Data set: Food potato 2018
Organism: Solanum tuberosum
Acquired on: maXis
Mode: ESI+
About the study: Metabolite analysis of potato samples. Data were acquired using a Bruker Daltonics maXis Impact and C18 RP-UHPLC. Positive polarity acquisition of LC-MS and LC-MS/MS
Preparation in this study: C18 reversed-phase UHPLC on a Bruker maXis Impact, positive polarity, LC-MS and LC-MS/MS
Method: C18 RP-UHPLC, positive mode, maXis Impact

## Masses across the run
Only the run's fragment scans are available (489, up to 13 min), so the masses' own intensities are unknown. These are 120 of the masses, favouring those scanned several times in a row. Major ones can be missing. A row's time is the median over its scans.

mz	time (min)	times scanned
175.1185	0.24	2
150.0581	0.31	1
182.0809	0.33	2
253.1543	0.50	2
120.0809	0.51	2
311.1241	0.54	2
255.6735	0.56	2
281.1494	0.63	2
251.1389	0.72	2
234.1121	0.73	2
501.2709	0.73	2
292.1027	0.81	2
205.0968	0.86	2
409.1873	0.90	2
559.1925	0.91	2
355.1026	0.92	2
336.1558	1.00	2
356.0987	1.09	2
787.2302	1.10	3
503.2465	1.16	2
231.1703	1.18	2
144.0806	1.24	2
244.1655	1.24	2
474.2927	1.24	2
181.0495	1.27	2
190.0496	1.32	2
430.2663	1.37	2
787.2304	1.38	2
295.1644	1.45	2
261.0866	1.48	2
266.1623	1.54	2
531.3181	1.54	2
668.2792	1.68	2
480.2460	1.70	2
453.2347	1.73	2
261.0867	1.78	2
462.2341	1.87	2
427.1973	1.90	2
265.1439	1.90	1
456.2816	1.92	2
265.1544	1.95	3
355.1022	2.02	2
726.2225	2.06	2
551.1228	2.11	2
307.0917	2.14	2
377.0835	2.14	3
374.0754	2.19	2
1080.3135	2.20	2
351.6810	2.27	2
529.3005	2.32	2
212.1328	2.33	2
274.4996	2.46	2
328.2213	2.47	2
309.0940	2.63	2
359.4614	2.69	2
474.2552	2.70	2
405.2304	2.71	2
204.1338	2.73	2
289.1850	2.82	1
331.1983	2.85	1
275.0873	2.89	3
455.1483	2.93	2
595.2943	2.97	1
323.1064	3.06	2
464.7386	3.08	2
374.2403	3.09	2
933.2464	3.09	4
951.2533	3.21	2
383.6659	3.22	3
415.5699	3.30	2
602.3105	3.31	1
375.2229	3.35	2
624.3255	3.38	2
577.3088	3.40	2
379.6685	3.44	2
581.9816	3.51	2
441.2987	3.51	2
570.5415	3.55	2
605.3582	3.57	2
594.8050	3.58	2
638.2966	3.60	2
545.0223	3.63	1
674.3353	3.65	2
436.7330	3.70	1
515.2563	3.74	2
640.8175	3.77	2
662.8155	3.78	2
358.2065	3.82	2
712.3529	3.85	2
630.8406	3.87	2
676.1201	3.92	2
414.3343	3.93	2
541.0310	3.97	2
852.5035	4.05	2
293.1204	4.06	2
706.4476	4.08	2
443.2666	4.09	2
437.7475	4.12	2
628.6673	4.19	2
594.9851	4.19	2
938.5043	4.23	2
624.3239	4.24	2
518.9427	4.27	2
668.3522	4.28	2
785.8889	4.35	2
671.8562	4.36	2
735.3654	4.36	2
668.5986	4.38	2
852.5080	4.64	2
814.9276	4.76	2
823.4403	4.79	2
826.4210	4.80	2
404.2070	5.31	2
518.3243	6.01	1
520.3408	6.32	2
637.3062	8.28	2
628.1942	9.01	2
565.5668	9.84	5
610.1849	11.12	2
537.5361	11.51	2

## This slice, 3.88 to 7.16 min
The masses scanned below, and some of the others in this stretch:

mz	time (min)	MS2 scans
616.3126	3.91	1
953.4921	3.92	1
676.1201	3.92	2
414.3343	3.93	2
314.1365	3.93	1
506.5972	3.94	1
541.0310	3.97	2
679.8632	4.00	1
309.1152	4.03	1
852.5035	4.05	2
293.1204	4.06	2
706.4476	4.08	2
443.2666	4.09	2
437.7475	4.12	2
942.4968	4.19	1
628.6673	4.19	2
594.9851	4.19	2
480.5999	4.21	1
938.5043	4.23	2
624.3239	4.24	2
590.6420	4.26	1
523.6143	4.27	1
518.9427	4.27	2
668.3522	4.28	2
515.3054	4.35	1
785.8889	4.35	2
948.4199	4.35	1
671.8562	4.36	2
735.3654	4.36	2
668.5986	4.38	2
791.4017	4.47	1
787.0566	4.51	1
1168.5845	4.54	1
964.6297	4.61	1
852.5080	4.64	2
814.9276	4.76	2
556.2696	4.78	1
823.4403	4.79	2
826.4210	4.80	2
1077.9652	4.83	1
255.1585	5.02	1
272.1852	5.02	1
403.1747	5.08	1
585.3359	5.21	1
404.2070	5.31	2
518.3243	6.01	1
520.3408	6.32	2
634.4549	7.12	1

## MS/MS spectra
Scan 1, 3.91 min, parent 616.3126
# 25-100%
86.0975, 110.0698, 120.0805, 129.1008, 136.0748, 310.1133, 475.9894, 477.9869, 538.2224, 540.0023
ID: No confident formula. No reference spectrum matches.

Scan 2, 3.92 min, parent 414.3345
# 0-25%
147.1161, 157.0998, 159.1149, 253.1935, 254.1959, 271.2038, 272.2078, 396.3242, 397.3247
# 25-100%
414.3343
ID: Level 2: Solasodine | C27H43NO2 | [M+H]+ | CC1CCC2(NC1)OC1CC3C4CC=C5CC(O)CCC5(C)C4CCC3(C)C1C2C Regioisomers cannot be ruled out by MS2. Compound class: Lipids and lipid-like molecules > Steroids and steroid derivatives.
Peak assignments:
- 147.1161 C11H15+
- 253.1935 C19H25+ loss of C8H19NO2
- 271.2038 C19H27O+ loss of C8H17NO
- 396.3242 C27H42NO+ loss of H2O
- 414.3343 C27H44NO2+ precursor

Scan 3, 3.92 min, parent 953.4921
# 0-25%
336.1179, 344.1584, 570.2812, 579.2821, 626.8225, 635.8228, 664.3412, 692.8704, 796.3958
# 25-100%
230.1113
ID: No confident formula. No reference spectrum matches.

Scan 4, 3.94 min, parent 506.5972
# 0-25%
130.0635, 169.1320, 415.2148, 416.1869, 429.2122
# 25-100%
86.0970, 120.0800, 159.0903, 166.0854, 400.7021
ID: Low-mass fragments fit 86.0970 C5H12N+. No confident formula. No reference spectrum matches.

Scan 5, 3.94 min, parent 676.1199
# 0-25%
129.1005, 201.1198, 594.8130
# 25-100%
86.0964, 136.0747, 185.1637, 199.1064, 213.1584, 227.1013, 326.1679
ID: Low-mass fragments fit 86.0964 C5H12N+. No confident formula. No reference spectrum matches.

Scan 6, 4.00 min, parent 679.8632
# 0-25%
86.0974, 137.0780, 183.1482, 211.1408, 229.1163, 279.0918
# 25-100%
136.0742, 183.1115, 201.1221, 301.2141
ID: No confident formula. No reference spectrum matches.

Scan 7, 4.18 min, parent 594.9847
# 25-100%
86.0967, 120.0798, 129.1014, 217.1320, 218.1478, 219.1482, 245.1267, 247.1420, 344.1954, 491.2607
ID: Low-mass fragments fit 86.0967 C5H12N+. No confident formula. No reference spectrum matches.

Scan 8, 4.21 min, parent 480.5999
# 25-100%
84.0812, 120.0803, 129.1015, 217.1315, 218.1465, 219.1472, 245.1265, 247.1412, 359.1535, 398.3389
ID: Low-mass fragments fit 84.0812 C5H10N+. No confident formula. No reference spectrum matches.

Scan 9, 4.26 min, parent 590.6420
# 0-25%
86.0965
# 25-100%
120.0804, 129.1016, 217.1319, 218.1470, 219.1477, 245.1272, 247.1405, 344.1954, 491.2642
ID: Low-mass fragments fit 86.0965 C5H12N+. No confident formula. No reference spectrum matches.

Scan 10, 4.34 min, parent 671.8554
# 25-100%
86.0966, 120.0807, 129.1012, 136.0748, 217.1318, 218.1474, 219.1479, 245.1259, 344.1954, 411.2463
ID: Low-mass fragments fit 86.0966 C5H12N+. No confident formula. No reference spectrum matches.

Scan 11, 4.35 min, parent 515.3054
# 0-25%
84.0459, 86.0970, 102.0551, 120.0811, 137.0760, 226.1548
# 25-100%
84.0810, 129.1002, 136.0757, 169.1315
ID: Low-mass fragments fit 102.0551 C4H8NO2+, 86.0970 C5H12N+, 84.0810 C5H10N+. No confident formula. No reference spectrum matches.

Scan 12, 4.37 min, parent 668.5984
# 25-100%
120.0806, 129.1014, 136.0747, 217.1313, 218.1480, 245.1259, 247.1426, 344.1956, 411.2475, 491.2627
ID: No confident formula. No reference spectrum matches.

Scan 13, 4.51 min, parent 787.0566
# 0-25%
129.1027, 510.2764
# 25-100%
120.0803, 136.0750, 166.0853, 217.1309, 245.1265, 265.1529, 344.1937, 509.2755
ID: No confident formula. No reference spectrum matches.

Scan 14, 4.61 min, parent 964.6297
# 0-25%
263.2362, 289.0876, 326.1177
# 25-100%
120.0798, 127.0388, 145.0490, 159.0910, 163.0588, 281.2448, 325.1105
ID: Low-mass fragments fit 159.0910 C10H11N2+. No confident formula. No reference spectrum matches.

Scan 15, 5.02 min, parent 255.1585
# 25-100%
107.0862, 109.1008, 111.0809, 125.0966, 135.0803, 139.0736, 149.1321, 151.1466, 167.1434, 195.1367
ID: The ion is C14H23O4+.
Peak assignments:
- 107.0862 C8H11+ loss of C6H12O4
- 109.1008 C8H13+ loss of C6H10O4
- 111.0809 C7H11O+ loss of C7H12O3
- 125.0966 C8H13O+ loss of C6H10O3
- 135.0803 C9H11O+ loss of C5H12O3
- 149.1321 C11H17+ loss of C3H6O4
- 167.1434 C11H19O+ loss of C3H4O3
- 195.1367 C12H19O2+ loss of C2H4O2

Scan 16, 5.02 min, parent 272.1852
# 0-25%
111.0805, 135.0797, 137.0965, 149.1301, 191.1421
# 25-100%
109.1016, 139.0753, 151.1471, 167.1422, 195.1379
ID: Likely formula C14H22O4 ([M+NH4]+, ion C14H26NO4+).
Peak assignments:
- 109.1016 C8H13+ loss of C6H13NO4
- 111.0805 C7H11O+ loss of C7H15NO3
- 135.0797 C9H11O+
- 137.0965 C9H13O+ loss of C5H13NO3
- 139.0753 C8H11O2+ loss of C6H15NO2
- 151.1471 C11H19+ loss of C3H7NO4
- 167.1422 C11H19O+ loss of C3H7NO3
- 191.1421 C13H19O+
- 195.1379 C12H19O2+ loss of C2H7NO2

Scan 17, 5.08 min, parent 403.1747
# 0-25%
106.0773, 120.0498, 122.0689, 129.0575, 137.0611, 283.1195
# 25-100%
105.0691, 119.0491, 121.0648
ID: Likely formula C22H26O7 ([M+H]+, ion C22H27O7+). Class: Benzene and substituted derivatives.
Structure candidates for C22H26O7 [M+H]+, most likely first:
- Cc1ccc(C2OC3COC(c4ccc(CO)cc4)OC3C(C(O)CO)O2)cc1 (in silico) 0.06
- Cc1ccc(C2OCC3OC(c4ccc(CO)cc4)OC(C(O)CO)C3O2)cc1 (in silico) 0.04
- Cc1ccc(C(=O)OCC(O)C(O)C(O)C2COC(c3ccc(C)cc3)O2)cc1 (in silico) 0.04
- none of these 0.86
Peak assignments:
- 105.0691 C8H9+
- 119.0491 C8H7O+
- 121.0648 C8H9O+

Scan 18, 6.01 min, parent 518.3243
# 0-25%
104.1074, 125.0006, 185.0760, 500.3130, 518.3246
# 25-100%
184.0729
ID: lysophosphatidylcholine; LPC 18:3; C26H48NO7P; [M+H]+.
Peak assignments:
- 104.1074 C5H14NO+
- 125.0006 C2H6O4P+
- 184.0729 C5H15NO4P+
- 500.3130 C26H47NO6P+ loss of H2O
- 518.3246 C26H49NO7P+ precursor

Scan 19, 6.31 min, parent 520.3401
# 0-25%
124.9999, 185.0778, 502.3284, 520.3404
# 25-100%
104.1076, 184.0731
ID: Fragments are those of a lysophosphatidylcholine. Mass fits LPC 18:2, C26H50NO7P, as [M+H]+. The chain is known only by its carbons and double bonds.
Peak assignments:
- 104.1076 C5H14NO+
- 124.9999 C2H6O4P+
- 184.0731 C5H15NO4P+
- 502.3284 C26H49NO6P+ loss of H2O
- 520.3404 C26H51NO7P+ precursor

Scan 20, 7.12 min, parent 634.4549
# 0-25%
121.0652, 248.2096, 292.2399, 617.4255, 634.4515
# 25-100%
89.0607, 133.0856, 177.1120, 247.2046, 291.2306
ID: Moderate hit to Nonoxynol-9, C(COCCOCCOCCOCCOc1ccc(CCCCCCCCC)cc1)OCCOCCOCCOCCO; C33H60O10 as [M+NH4]+. The formula is firmer than the structure. (Phenol ethers).
Peak assignments:
- 89.0607 C4H9O2+
- 121.0652 C8H9O+
- 133.0856 C6H13O3+
- 177.1120 C8H17O4+
- 247.2046 C17H27O+
- 291.2306 C19H31O2+
- 617.4255 C33H61O10+ loss of NH3
- 634.4515 C33H64NO10+ precursor

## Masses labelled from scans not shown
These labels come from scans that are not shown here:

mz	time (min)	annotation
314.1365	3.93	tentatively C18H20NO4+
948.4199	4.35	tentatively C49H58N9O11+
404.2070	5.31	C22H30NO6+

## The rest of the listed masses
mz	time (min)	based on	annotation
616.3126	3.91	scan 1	no label
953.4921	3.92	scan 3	no label
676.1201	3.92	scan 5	no label
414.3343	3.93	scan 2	putatively Solasodine, C27H43NO2 [M+H]+
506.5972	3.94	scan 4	no label
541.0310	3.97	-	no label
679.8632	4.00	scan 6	no label
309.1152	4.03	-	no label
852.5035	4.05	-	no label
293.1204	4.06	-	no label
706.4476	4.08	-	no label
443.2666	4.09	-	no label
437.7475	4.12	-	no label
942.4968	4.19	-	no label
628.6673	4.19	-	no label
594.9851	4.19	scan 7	no label
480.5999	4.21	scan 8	no label
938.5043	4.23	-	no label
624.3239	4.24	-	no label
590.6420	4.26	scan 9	no label
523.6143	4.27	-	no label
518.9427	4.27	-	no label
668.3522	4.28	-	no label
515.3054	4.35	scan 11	no label
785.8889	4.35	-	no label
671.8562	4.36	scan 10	no label
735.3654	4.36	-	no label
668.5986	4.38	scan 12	no label
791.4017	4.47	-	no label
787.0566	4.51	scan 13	no label
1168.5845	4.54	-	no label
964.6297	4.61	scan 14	no label
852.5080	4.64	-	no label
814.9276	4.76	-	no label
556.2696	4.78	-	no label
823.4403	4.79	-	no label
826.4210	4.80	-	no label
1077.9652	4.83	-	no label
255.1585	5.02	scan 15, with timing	probably [M+H]+ of the molecule that gives 272.1852 (C14H22O4)
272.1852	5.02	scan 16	probably C14H22O4 [M+NH4]+
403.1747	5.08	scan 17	probably C22H26O7 [M+H]+
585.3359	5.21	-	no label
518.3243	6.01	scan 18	LPC 18:3, C26H48NO7P [M+H]+
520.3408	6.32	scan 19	LPC 18:2, C26H50NO7P [M+H]+
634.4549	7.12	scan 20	tentatively Nonoxynol-9 or an isomer, C33H60O10 [M+NH4]+, usually a lab contaminant

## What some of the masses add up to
- At 5.02 min, 2 masses probably come from one molecule, C14H22O4: 272.1852 [M+NH4]+ and 255.1585 [M+H]+.